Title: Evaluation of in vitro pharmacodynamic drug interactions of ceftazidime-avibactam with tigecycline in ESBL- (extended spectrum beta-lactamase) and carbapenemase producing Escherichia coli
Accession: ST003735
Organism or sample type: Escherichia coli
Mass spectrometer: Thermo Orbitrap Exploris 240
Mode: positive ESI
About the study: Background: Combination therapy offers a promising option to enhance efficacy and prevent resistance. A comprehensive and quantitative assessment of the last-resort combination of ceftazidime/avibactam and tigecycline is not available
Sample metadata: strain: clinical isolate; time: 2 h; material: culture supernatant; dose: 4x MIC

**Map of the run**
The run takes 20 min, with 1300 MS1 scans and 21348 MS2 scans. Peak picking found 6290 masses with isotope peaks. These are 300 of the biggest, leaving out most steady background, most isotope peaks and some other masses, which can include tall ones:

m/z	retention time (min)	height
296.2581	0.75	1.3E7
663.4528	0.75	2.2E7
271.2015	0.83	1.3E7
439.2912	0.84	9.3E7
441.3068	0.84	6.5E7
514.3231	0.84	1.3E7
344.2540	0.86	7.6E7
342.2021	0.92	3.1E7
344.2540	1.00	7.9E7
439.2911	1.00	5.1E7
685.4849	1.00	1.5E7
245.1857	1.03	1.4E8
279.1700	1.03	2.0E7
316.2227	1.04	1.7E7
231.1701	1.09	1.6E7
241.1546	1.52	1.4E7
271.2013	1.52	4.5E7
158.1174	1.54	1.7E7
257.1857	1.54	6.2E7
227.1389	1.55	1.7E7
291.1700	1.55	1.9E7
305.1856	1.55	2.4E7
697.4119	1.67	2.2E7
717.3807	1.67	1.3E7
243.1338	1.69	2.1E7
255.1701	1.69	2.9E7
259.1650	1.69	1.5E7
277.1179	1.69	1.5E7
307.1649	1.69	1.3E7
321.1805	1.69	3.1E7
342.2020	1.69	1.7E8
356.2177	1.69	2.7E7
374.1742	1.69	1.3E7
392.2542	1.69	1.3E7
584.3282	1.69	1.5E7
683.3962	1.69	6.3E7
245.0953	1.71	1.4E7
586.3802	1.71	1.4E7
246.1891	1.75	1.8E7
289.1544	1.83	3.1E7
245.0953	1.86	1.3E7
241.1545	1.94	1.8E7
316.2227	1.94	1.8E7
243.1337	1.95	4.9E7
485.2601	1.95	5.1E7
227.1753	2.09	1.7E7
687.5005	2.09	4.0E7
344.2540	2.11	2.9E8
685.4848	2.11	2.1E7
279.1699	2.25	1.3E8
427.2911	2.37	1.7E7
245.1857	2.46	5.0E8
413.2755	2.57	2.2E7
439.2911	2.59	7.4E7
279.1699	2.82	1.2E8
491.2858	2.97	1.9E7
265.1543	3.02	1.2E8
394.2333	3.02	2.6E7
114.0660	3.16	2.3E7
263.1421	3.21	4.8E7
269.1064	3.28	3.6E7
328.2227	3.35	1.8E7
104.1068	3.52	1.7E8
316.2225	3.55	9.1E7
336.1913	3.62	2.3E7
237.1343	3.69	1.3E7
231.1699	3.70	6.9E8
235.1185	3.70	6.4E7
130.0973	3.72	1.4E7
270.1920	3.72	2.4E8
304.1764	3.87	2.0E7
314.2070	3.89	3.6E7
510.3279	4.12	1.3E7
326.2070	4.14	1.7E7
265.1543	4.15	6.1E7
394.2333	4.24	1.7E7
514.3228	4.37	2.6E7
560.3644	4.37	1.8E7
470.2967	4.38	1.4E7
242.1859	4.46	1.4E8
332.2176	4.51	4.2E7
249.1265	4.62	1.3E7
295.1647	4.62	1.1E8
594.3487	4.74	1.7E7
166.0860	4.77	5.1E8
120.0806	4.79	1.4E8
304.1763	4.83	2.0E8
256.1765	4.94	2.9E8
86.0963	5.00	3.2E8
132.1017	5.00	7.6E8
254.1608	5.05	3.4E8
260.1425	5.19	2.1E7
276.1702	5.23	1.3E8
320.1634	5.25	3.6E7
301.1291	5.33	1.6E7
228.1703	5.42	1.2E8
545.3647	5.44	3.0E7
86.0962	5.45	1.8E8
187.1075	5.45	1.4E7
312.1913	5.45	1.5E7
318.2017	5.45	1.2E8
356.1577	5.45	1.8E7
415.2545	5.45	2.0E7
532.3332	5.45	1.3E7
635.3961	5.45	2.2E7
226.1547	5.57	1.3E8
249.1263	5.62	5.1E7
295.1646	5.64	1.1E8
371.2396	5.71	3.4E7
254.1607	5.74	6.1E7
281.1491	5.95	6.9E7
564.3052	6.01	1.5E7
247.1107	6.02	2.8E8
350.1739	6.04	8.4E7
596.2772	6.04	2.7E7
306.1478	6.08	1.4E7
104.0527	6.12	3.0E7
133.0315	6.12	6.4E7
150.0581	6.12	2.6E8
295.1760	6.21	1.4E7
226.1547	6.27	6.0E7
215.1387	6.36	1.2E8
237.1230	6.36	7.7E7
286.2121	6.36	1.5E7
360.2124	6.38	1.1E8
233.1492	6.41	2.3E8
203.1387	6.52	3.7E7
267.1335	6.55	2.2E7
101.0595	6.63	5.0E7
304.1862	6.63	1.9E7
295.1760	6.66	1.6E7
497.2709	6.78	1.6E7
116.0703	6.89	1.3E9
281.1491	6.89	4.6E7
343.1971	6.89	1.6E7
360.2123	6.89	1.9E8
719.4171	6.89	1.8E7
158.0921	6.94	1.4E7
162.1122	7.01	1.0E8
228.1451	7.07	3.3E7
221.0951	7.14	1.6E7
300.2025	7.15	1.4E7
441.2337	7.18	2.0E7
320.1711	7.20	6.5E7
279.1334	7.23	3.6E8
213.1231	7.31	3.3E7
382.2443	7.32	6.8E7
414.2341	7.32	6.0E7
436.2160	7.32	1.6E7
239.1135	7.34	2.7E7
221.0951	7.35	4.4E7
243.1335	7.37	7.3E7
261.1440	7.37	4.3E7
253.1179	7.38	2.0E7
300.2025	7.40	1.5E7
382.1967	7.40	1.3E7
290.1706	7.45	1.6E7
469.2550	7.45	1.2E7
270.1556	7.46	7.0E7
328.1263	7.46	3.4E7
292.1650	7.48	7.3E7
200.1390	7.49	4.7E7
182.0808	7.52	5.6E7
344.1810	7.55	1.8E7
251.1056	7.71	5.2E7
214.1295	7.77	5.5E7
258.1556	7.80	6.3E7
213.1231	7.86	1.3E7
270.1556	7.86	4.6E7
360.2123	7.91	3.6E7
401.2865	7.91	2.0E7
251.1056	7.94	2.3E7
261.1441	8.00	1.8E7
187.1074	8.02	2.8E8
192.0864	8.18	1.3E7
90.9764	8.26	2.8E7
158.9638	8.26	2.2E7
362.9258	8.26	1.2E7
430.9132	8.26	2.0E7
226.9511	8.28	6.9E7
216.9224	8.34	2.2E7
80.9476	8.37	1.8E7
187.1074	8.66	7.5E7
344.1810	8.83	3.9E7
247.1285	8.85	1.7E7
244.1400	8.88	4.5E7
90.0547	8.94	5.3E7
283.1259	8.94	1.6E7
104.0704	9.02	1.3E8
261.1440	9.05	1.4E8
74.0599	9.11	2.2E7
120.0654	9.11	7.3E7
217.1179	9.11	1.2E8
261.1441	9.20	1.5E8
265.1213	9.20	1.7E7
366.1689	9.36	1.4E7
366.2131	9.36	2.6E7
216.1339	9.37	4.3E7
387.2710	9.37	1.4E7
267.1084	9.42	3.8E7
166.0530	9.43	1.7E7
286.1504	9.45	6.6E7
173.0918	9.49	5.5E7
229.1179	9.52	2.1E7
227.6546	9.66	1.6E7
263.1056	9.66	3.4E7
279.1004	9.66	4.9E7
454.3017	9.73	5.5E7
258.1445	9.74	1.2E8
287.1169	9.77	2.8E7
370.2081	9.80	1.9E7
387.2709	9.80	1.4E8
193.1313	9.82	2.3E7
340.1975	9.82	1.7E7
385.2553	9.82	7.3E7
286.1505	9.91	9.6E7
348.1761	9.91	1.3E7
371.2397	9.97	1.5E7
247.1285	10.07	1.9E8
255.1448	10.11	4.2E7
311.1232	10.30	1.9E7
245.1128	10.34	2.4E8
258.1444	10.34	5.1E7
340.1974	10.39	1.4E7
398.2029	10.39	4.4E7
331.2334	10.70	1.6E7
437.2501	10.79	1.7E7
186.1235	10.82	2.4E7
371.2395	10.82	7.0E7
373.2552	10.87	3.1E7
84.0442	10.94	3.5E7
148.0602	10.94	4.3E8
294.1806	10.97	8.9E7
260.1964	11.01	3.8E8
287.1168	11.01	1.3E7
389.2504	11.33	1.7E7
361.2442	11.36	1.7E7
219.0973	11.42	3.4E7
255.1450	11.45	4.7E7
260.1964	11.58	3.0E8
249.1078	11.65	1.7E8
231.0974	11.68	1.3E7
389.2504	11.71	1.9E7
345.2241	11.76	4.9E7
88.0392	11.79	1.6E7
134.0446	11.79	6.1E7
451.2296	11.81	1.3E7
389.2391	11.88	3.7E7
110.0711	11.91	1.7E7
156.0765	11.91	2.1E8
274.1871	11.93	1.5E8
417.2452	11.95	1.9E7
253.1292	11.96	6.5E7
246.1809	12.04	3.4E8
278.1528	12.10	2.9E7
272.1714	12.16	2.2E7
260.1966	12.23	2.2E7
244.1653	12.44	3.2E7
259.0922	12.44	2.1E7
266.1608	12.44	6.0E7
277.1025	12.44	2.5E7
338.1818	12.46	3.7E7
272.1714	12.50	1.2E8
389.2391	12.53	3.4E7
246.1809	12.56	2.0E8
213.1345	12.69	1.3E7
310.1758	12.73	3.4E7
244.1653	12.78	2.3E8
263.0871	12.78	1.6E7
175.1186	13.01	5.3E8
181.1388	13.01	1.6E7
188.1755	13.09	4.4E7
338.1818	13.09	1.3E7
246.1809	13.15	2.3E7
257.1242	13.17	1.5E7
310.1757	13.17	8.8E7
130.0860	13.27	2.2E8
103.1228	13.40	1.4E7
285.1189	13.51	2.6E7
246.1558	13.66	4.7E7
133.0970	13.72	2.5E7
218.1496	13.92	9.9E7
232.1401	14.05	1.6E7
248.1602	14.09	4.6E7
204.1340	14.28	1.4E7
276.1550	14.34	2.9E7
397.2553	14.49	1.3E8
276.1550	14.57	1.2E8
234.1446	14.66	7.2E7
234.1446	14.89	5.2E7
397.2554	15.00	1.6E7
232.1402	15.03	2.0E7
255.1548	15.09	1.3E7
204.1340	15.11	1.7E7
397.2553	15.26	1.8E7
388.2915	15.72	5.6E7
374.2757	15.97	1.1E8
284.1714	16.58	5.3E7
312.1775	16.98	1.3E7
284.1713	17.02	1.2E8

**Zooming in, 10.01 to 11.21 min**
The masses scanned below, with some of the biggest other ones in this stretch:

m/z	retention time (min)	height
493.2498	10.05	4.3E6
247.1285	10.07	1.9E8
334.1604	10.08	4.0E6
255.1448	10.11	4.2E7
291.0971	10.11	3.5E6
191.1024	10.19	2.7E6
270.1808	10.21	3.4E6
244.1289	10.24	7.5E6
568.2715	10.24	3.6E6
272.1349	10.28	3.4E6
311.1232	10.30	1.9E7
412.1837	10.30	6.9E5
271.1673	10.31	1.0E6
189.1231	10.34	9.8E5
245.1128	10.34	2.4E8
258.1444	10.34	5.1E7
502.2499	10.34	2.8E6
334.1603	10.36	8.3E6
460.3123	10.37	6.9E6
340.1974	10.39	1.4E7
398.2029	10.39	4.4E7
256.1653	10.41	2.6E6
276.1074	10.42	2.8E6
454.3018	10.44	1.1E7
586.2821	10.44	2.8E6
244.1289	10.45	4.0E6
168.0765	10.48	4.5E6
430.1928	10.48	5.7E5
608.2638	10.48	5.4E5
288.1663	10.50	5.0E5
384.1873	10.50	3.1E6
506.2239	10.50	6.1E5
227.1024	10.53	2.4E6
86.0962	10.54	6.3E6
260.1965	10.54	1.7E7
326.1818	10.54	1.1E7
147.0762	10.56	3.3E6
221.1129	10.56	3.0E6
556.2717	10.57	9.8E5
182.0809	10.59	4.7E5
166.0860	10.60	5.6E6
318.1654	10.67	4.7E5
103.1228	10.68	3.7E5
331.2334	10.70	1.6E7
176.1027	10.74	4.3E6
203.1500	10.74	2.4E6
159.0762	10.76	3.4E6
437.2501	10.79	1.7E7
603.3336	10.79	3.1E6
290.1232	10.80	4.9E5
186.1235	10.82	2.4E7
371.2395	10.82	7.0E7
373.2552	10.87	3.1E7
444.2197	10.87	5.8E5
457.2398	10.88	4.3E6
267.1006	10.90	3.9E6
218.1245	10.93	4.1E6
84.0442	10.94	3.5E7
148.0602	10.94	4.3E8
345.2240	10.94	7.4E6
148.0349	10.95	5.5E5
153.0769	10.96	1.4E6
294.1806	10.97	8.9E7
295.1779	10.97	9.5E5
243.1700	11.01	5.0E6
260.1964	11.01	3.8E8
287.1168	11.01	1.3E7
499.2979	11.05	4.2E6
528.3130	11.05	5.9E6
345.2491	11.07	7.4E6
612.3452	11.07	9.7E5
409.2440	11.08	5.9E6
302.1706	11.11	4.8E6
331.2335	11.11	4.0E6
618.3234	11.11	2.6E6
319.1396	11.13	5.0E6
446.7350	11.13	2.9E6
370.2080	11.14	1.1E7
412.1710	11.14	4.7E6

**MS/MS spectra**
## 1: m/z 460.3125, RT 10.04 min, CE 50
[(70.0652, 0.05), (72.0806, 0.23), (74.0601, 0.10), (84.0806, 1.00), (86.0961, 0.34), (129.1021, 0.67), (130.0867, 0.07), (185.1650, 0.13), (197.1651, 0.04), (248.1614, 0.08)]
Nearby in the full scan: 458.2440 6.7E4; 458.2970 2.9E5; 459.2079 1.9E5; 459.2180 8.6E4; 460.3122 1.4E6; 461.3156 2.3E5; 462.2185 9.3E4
The ion is C21H42N5O6+. Likely class: Polypeptides.
Peaks:
  m/z 70.0652 C4H8N+
  m/z 72.0806 C4H10N+
  m/z 74.0601 C3H8NO+
  m/z 84.0806 C5H10N+
  m/z 86.0961 C5H12N+
  m/z 129.1021 C6H13N2O+
  m/z 130.0867 C6H12NO2+
  m/z 185.1650 C10H21N2O+
  m/z 197.1651 C11H21N2O+

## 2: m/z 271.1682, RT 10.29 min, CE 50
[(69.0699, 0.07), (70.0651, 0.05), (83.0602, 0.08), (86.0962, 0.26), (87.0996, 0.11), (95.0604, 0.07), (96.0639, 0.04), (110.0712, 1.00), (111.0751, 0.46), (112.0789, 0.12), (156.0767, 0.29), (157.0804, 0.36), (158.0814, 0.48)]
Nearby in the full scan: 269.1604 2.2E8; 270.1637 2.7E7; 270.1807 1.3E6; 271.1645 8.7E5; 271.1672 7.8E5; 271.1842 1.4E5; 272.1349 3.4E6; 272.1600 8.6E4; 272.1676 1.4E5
Fragments with one fitting formula: 110.0712 C5H8N3+, 95.0604 C5H7N2+, 86.0962 C5H12N+, 83.0602 C4H7N2+, 70.0651 C4H8N+, 69.0699 C5H9+. The spectrum may be mixed.

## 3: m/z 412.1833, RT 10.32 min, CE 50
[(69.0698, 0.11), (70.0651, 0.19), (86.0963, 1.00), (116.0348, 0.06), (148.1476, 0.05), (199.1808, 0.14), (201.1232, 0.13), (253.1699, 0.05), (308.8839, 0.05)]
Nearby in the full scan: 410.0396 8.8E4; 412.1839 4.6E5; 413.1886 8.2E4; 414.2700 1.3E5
Ion formula probably C15H31N3O8P+.
Peaks:
  m/z 69.0698 C5H9+
  m/z 70.0651 C4H8N+
  m/z 86.0963 C5H12N+
  m/z 116.0348 C4H6NO3+
  m/z 199.1808 C11H23N2O+
  m/z 201.1232 C9H17N2O3+

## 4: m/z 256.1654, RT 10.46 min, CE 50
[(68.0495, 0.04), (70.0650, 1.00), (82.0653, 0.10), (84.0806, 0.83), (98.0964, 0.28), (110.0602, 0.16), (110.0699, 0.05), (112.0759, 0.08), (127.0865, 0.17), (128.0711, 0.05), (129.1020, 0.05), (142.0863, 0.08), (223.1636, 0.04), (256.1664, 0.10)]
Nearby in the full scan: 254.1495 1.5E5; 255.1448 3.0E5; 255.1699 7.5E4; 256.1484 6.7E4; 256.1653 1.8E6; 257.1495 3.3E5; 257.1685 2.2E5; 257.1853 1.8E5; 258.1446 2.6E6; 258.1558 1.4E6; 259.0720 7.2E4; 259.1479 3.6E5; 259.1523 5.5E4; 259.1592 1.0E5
Ion formula probably C12H22N3O3+.
Peaks:
  m/z 68.0495 C4H6N+
  m/z 70.0650 C4H8N+
  m/z 82.0653 C5H8N+
  m/z 84.0806 C5H10N+
  m/z 98.0964 C6H12N+
  m/z 110.0602 C6H8NO+
  m/z 112.0759 C6H10NO+
  m/z 127.0865 C6H11N2O+
  m/z 128.0711 C6H10NO2+
  m/z 129.1020 C6H13N2O+
  m/z 142.0863 C7H12NO2+
  m/z 256.1664 C12H22N3O3+ (precursor)

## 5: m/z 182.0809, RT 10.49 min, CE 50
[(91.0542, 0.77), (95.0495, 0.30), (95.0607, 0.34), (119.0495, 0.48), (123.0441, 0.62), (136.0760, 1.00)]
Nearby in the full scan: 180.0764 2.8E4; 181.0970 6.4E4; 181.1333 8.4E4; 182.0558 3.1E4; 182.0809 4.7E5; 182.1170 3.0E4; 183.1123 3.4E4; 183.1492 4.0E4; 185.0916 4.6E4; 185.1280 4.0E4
Putatively Tyrosine (C9H11NO3, [M+H]+): Oc1ccc(CC(N)C(=O)O)cc1. Class: Carboxylic acids and derivatives.
Peaks:
  m/z 91.0542 C7H7+ benzyl/tropylium
  m/z 95.0495 C6H7O+ from *c1ccc(O)cc1
  m/z 119.0495 C8H7O+ loss of CH5NO2
  m/z 123.0441 C7H7O2+ loss of C2H5NO
  m/z 136.0760 C8H10NO+ tyrosine immonium

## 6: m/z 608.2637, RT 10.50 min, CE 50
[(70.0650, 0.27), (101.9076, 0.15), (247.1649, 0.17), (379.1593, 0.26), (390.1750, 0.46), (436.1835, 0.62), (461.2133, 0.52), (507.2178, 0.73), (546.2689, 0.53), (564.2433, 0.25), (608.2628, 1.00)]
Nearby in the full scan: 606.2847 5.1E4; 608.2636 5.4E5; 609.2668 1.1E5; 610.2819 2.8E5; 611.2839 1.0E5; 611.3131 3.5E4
C24H39N7NaO10+; most likely C24H39N7O10 as [M+Na]+. No structure assigned.
Peaks:
  m/z 70.0650 C4H8N+
  m/z 608.2628 C24H39N7NaO10+ (precursor)

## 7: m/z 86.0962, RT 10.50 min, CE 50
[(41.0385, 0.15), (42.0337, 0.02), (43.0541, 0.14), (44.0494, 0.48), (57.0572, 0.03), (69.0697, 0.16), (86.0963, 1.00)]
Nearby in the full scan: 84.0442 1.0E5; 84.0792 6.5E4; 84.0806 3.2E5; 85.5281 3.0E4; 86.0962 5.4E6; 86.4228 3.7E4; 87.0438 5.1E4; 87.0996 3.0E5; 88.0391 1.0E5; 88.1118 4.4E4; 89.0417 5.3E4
The ion is C5H12N+.
Peaks:
  m/z 41.0385 C3H5+ loss of C2H7N
  m/z 42.0337 C2H4N+ loss of C3H8
  m/z 43.0541 C3H7+ loss of C2H5N
  m/z 44.0494 C2H6N+ loss of C3H6
  m/z 69.0697 C5H9+ loss of NH3
  m/z 86.0963 C5H12N+ (precursor)

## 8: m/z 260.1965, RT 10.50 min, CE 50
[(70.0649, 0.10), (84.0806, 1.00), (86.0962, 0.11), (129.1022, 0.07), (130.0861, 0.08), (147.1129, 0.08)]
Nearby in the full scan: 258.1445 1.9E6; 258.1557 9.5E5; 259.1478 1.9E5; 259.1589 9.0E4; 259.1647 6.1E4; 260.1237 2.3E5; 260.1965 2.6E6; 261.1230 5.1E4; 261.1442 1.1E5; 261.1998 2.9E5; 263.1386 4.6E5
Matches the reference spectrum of H-Lys-Leu-OH. Formula C12H25N3O3, ion [M+H]+, structure CC(C)CC(NC(=O)C(N)CCCCN)C(=O)O. A positional isomer or stereoisomer could give the same spectrum. Belongs to Organic acids and derivatives / Carboxylic acids and derivatives.
Peaks:
  m/z 84.0806 C5H10N+
  m/z 86.0962 C5H12N+
  m/z 129.1022 C6H13N2O+
  m/z 130.0861 C6H12NO2+
  m/z 147.1129 C6H15N2O2+

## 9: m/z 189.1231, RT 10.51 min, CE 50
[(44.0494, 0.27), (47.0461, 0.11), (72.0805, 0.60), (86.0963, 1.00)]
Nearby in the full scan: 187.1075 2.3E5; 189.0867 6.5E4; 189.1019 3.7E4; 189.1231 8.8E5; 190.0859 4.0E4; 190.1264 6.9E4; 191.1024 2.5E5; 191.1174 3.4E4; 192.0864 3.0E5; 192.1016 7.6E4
The ion is C8H17N2O3+. Likely class: Carboxylic acids and derivatives. Possibly formed in the source.
Peaks:
  m/z 44.0494 C2H6N+
  m/z 72.0805 C4H10N+
  m/z 86.0963 C5H12N+

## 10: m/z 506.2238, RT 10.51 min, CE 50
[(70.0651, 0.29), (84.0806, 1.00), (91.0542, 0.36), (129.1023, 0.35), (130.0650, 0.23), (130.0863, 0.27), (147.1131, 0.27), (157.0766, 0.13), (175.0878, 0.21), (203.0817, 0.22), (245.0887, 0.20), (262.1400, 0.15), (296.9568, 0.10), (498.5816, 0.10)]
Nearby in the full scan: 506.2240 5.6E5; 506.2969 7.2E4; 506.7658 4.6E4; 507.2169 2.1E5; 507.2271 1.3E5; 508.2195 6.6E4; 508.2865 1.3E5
Fragments with one fitting formula: 147.1131 C6H15N2O2+, 130.0863 C6H12NO2+, 130.0650 C9H8N+, 129.1023 C6H13N2O+, 91.0542 C7H7+, 84.0806 C5H10N+, 70.0651 C4H8N+.

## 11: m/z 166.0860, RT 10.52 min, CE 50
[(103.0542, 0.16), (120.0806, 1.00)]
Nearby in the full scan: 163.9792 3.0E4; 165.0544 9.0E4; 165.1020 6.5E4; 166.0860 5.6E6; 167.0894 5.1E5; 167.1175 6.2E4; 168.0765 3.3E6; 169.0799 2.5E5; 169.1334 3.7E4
[M+H]+, C9H11NO2, NC(Cc1ccccc1)C(=O)O, Phenylalanine [level 2]. Compound class: Organic acids and derivatives > Carboxylic acids and derivatives.
Peaks:
  m/z 103.0542 C8H7+ loss of CH5NO2
  m/z 120.0806 C8H10N+ loss of CH2O2

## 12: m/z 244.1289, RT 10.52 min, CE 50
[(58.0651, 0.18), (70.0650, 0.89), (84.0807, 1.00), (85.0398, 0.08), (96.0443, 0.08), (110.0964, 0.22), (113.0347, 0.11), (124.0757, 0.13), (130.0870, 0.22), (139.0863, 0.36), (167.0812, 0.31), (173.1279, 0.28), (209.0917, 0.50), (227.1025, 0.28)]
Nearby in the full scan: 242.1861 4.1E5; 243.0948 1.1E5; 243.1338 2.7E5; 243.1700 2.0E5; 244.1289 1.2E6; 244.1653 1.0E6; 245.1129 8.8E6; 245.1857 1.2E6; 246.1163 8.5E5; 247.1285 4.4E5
Ion formula probably C10H18N3O4+.
Peaks:
  m/z 58.0651 C3H8N+
  m/z 70.0650 C4H8N+
  m/z 84.0807 C5H10N+
  m/z 85.0398 C3H5N2O+
  m/z 96.0443 C5H6NO+
  m/z 110.0964 C7H12N+
  m/z 113.0347 C4H5N2O2+
  m/z 124.0757 C7H10NO+
  m/z 130.0870 C6H12NO2+
  m/z 139.0863 C7H11N2O+
  m/z 167.0812 C8H11N2O2+ loss of C2H7NO2
  m/z 173.1279 C8H17N2O2+ loss of C2HNO2
  m/z 209.0917 C10H13N2O3+ loss of H2O + NH3
  m/z 227.1025 C10H15N2O4+ loss of NH3

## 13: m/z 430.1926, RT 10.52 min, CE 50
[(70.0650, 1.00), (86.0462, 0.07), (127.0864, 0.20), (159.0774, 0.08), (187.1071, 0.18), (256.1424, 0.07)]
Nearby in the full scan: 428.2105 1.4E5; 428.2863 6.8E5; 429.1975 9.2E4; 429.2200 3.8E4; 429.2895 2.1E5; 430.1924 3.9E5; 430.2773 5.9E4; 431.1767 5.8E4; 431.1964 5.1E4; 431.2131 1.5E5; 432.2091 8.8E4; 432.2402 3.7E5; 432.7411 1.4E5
C17H28N5O8+; most likely C17H27N5O8 as [M+H]+. No structure assigned. Likely class: Polypeptides.
Peaks:
  m/z 70.0650 C4H8N+
  m/z 127.0864 C6H11N2O+
  m/z 187.1071 C8H15N2O3+

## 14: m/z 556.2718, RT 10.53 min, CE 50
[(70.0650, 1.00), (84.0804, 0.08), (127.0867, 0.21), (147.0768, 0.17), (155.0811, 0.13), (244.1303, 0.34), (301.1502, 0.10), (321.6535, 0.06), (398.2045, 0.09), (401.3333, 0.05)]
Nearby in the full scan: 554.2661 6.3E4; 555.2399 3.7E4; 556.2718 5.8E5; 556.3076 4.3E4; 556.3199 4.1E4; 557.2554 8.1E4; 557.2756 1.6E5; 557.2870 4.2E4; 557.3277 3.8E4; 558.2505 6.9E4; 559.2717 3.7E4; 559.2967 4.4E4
C23H38N7O9+; most likely C23H37N7O9 as [M+H]+. No structure assigned. Likely class: Polypeptides.
Ranked candidates for C23H37N7O9 [M+H]+:
  CC(O)C(NC(=O)CN)C(=O)N1CCCC1C(=O)NCC(=O)N1CCCC1C(=O)NC(CCC(N)=O)C(=O)O (11%)
  other (89%)
Peaks:
  m/z 70.0650 C4H8N+
  m/z 84.0804 C5H10N+
  m/z 127.0867 C6H11N2O+
  m/z 147.0768 C5H11N2O3+
  m/z 155.0811 C7H11N2O2+
  m/z 244.1303 C11H14N7+
  m/z 301.1502 C12H21N4O5+

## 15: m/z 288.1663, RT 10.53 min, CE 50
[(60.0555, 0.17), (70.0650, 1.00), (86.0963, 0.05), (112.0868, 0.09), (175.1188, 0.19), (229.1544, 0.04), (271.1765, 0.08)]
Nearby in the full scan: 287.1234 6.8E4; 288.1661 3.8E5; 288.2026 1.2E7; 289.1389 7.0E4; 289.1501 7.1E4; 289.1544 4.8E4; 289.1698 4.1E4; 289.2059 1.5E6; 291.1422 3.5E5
Ion formula probably C11H22N5O4+. Likely class: Carboxylic acids and derivatives. The spectrum may be mixed.
Ranked candidates for C11H21N5O4 [M+H]+:
  Arginylhydroxyproline, N=C(N)NCCCC(N)C(=O)N1CC(O)CC1C(=O)O (13%)
  other (87%)
Peaks:
  m/z 70.0650 C4H8N+
  m/z 86.0963 C5H12N+
  m/z 112.0868 C5H10N3+
  m/z 175.1188 C6H15N4O2+

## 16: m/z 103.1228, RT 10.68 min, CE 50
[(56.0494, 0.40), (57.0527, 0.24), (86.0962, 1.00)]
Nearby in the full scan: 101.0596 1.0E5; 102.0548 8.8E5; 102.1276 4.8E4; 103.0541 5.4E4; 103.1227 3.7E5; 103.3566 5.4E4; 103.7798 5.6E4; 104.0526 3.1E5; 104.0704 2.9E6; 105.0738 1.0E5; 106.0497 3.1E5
C5H15N2+; most likely C5H14N2 as [M+H]+. No structure assigned. Likely class: Organonitrogen compounds.
Ranked candidates for C5H14N2 [M+H]+:
  Cadaverine, NCCCCCN (15%)
  Dimethylaminopropylamine, CN(C)CCCN (7%)
  other (78%)
Peaks:
  m/z 56.0494 C3H6N+
  m/z 86.0962 C5H12N+ loss of NH3

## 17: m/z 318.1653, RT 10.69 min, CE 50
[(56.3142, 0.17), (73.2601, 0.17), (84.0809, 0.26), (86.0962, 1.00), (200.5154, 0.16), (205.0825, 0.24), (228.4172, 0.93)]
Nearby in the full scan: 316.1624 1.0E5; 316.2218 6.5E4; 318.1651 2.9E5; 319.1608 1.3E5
C13H24N3O6+; most likely C13H23N3O6 as [M+H]+. No structure assigned.
Peaks:
  m/z 84.0809 C5H10N+
  m/z 86.0962 C5H12N+
  m/z 205.0825 C7H13N2O5+

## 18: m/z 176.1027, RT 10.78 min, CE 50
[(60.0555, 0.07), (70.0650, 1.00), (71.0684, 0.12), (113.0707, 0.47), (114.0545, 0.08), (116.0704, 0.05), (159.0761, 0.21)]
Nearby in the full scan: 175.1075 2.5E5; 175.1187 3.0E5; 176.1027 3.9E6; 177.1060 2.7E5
Neutral formula C6H13N3O3 ([M+H]+); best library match Citrulline, SMILES N=C(O)NCCCC(N)C(=O)O. Compound class: Organic acids and derivatives > Carboxylic acids and derivatives.
Peaks:
  m/z 70.0650 C4H8N+
  m/z 113.0707 C5H9N2O+ loss of CH5NO2
  m/z 114.0545 C5H8NO2+ loss of CH6N2O
  m/z 116.0704 C5H10NO2+ from *CCCC(N)C(=O)O
  m/z 159.0761 C6H11N2O3+ loss of NH3

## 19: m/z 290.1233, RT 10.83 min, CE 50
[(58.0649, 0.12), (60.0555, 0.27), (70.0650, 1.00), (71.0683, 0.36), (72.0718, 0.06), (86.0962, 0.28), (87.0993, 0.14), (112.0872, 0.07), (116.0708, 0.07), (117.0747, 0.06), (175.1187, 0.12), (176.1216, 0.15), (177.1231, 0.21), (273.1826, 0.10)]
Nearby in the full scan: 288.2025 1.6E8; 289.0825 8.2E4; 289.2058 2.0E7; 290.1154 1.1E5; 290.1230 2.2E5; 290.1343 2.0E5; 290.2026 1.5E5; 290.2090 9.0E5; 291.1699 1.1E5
C12H20NO7+; most likely C12H19NO7 as [M+H]+. No structure assigned. The spectrum may be mixed.
Peaks:
  m/z 58.0649 C3H8N+
  m/z 70.0650 C4H8N+
  m/z 86.0962 C5H12N+
  m/z 116.0708 C5H10NO2+

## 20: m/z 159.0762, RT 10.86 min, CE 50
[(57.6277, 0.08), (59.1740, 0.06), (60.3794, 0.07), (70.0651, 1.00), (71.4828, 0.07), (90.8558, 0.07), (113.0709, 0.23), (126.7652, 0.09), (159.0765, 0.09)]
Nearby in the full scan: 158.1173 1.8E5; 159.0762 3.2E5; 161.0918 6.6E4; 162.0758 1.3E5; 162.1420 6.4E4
Elutes with scan 18, and together they fit one molecule, C6H13N3O3, as [M+H]+ there and [M+H-NH3]+ here. So this ion is probably C6H11N2O3+.
Peaks:
  m/z 70.0651 C4H8N+ loss of C2H3NO3
  m/z 113.0709 C5H9N2O+ loss of CH2O2
  m/z 159.0765 C6H11N2O3+ (precursor)

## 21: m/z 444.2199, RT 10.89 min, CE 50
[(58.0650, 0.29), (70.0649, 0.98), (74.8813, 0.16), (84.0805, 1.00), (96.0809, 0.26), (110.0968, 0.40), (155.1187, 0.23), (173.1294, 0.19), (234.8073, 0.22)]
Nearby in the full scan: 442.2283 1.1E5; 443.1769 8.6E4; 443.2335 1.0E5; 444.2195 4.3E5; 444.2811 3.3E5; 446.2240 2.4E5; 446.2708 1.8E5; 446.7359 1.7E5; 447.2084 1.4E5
Ranked ion formulas (unconfirmed): C25H34NO4S+, score 0.82. If right, neutral C25H33NO4S, [M+H]+. If C25H34NO4S+: peaks explained: 110.0968 C7H12N+, 96.0809 C6H10N+, 84.0805 C5H10N+, 70.0649 C4H8N+, 58.0650 C3H8N+.

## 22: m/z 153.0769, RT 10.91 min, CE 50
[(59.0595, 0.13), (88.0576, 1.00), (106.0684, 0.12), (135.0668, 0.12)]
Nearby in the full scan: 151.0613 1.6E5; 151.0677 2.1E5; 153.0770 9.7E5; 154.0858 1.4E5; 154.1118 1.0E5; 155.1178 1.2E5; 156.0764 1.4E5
Losses from the precursor: H2O to 135.0668. Fragments with one fitting formula: 135.0668 C6H7N4+.

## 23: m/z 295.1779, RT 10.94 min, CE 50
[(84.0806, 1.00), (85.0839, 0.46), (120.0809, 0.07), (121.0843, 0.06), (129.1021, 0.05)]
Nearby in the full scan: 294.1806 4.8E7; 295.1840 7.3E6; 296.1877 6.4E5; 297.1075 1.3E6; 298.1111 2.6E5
Fragments with one fitting formula: 129.1021 C6H13N2O+, 120.0809 C8H10N+, 84.0806 C5H10N+. The spectrum may be mixed.

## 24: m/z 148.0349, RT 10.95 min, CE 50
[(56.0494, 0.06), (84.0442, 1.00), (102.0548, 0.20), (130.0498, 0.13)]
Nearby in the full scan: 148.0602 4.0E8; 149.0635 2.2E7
Fragments with one fitting formula: 84.0442 C4H6NO+, 56.0494 C3H6N+. The spectrum may be mixed.

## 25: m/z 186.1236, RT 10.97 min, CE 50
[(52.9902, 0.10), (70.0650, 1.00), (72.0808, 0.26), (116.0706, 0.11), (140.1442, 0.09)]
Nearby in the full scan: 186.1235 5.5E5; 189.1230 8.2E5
Likely multiply charged ion. This ion alone may not settle the call.

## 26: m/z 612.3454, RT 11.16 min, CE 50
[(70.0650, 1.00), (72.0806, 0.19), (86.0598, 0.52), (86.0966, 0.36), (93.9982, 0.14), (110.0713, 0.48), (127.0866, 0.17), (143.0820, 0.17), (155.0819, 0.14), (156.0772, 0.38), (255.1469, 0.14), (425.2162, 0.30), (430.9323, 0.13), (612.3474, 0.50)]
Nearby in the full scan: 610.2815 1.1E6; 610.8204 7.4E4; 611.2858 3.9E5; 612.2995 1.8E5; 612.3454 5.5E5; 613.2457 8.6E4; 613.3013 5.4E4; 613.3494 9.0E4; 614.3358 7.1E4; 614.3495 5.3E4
C26H46N9O8+; most likely C26H45N9O8 as [M+H]+. No structure assigned.
Peaks:
  m/z 70.0650 C4H8N+
  m/z 72.0806 C4H10N+
  m/z 86.0598 C4H8NO+
  m/z 86.0966 C5H12N+
  m/z 110.0713 C5H8N3+
  m/z 127.0866 C6H11N2O+
  m/z 143.0820 C6H11N2O2+
  m/z 155.0819 C7H11N2O2+
  m/z 156.0772 C6H10N3O2+
  m/z 612.3474 C26H46N9O8+ (precursor)

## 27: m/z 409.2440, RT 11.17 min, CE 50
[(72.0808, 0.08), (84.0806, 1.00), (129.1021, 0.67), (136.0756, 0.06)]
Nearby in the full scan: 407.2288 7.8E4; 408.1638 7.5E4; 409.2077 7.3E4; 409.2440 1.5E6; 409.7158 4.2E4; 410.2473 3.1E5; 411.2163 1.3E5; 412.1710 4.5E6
[M+H]+ of C20H32N4O5; a weak lead is Lys-Val-Tyr, CC(C)C(NC(=O)C(N)CCCCN)C(=O)NC(Cc1ccc(O)cc1)C(=O)O or something close to it.
Peaks:
  m/z 72.0808 C4H10N+
  m/z 84.0806 C5H10N+
  m/z 129.1021 C6H13N2O+
  m/z 136.0756 C8H10NO+

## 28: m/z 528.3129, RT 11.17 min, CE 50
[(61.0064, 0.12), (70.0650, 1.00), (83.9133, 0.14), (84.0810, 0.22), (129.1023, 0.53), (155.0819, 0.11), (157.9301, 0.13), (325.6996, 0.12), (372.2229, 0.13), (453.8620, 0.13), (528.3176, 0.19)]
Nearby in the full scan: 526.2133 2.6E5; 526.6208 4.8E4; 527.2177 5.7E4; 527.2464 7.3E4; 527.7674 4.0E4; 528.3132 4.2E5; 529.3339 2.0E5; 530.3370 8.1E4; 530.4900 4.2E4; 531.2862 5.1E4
Ion formula probably C23H42N7O7+.
Peaks:
  m/z 70.0650 C4H8N+
  m/z 84.0810 C5H10N+
  m/z 129.1023 C6H13N2O+
  m/z 155.0819 C7H11N2O2+
  m/z 372.2229 C16H30N5O5+
  m/z 528.3176 C23H42N7O7+ (precursor)

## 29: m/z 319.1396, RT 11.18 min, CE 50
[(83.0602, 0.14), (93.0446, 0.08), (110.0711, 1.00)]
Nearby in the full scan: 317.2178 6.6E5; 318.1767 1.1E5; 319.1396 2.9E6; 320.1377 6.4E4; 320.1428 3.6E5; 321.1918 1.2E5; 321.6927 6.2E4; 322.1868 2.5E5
[M+H]+ of C15H18N4O4; a weak lead is histidyltyrosine, NC(Cc1cnc[nH]1)C(=O)NC(Cc1ccc(O)cc1)C(=O)O or something close to it. Likely class: Carboxylic acids and derivatives.
Ranked candidates for C15H18N4O4 [M+H]+:
  histidyltyrosine, NC(Cc1cnc[nH]1)C(=O)NC(Cc1ccc(O)cc1)C(=O)O (34%)
  other (66%)
Peaks:
  m/z 83.0602 C4H7N2+
  m/z 93.0446 C5H5N2+
  m/z 110.0711 C5H8N3+

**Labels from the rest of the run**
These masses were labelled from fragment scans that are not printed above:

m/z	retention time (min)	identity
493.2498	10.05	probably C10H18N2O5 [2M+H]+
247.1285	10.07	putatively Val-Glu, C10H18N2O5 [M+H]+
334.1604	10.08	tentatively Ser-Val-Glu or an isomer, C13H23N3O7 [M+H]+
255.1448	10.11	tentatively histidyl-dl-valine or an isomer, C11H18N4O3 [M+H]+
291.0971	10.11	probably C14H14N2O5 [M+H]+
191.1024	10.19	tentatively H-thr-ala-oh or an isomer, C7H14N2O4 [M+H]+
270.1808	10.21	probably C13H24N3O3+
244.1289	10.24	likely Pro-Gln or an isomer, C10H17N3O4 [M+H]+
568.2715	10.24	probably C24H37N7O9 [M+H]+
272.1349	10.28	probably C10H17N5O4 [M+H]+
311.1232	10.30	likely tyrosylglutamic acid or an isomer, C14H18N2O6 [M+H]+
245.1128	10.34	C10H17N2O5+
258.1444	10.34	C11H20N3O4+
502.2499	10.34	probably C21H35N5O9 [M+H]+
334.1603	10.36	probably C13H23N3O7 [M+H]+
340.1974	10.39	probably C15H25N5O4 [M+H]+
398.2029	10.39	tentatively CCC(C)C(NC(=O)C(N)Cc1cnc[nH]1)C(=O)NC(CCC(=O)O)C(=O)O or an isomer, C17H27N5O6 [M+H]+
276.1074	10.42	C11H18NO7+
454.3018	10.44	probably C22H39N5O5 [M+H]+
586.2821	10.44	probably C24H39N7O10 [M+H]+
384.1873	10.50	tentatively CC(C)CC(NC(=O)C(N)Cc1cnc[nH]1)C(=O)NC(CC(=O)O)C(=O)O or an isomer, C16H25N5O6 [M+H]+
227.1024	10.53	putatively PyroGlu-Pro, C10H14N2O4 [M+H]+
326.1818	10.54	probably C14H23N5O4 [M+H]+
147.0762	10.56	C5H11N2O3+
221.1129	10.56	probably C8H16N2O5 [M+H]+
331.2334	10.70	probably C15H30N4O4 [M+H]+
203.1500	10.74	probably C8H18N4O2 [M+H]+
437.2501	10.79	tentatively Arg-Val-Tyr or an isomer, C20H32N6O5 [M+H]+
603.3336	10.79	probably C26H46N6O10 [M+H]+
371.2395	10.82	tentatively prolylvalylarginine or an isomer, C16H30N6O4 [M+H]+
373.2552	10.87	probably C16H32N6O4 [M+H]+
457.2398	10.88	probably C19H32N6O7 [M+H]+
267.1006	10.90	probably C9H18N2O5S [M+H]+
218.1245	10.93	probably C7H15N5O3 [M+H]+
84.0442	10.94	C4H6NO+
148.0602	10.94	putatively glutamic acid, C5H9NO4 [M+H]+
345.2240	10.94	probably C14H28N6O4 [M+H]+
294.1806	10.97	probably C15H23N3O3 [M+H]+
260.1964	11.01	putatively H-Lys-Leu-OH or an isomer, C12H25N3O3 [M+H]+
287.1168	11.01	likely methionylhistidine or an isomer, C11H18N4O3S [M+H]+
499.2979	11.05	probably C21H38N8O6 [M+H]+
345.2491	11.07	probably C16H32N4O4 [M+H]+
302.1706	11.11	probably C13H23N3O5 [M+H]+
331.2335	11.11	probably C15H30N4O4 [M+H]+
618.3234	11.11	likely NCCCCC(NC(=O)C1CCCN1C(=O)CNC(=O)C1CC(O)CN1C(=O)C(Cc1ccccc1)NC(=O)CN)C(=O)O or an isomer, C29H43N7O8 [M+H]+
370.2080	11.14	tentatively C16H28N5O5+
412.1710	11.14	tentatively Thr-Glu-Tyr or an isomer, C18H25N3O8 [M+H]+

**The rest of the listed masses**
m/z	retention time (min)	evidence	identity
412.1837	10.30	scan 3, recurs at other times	tentatively C15H31N3O8P+ (perhaps background, or a peak's tail)
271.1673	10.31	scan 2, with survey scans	probably an isotope peak of 269.1603
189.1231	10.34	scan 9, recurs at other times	C8H17N2O3+ (perhaps background, or a peak's tail)
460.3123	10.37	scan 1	C21H42N5O6+
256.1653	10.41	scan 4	tentatively C12H22N3O3+
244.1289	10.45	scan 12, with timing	probably [M+NH4]+ of the molecule that gives 227.1024 (putatively PyroGlu-Pro)
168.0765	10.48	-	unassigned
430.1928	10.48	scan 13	probably C17H27N5O8 [M+H]+
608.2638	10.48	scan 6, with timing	probably [M+Na]+ of the molecule that gives 586.2821 (C24H39N7O10)
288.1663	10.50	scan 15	tentatively C11H22N5O4+ (the spectrum may be mixed)
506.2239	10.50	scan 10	unassigned
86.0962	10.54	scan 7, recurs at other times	C5H12N+ (perhaps background, or a peak's tail)
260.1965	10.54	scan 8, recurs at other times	putatively H-Lys-Leu-OH or an isomer, C12H25N3O3 [M+H]+ (perhaps background, or a peak's tail)
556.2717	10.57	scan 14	probably C23H37N7O9 [M+H]+
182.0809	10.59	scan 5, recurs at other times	putatively Tyrosine, C9H11NO3 [M+H]+ (perhaps background, or a peak's tail)
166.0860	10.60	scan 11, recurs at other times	putatively Phenylalanine, C9H11NO2 [M+H]+ (perhaps background, or a peak's tail)
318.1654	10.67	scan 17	probably C13H23N3O6 [M+H]+
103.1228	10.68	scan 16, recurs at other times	probably C5H14N2 [M+H]+ (perhaps background, or a peak's tail)
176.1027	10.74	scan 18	putatively Citrulline, C6H13N3O3 [M+H]+
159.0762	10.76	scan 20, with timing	probably [M+H-NH3]+ of the molecule that gives 176.1027 (putatively Citrulline)
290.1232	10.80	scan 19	probably C12H19NO7 [M+H]+ (the spectrum may be mixed)
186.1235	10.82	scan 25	probably a multiply charged ion
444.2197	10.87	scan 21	unassigned
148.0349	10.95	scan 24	unassigned
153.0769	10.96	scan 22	unassigned
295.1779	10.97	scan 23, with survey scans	probably an isotope peak of 294.1806
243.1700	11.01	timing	probably [M+H-NH3]+ of the molecule that gives 260.1964 (putatively H-Lys-Leu-OH or an isomer)
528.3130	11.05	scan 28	tentatively C23H42N7O7+
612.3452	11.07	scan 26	probably C26H45N9O8 [M+H]+
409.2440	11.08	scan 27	tentatively Lys-Val-Tyr or an isomer, C20H32N4O5 [M+H]+
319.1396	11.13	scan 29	tentatively histidyltyrosine or an isomer, C15H18N4O4 [M+H]+
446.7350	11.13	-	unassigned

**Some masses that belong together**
- At 10.44 min, 2 masses probably come from one molecule, C24H39N7O10: 586.2821 [M+H]+ and 608.2638 [M+Na]+.
- At 10.53 min, 2 masses probably come from one molecule, putatively PyroGlu-Pro (C10H14N2O4): 227.1024 [M+H]+ and 244.1289 [M+NH4]+.
- At 10.74 min, 2 masses probably come from one molecule, putatively Citrulline (C6H13N3O3): 176.1027 [M+H]+ and 159.0762 [M+H-NH3]+.
- At 11.01 min, 2 masses probably come from one molecule, putatively H-Lys-Leu-OH or an isomer (C12H25N3O3): 260.1964 [M+H]+ and 243.1700 [M+H-NH3]+.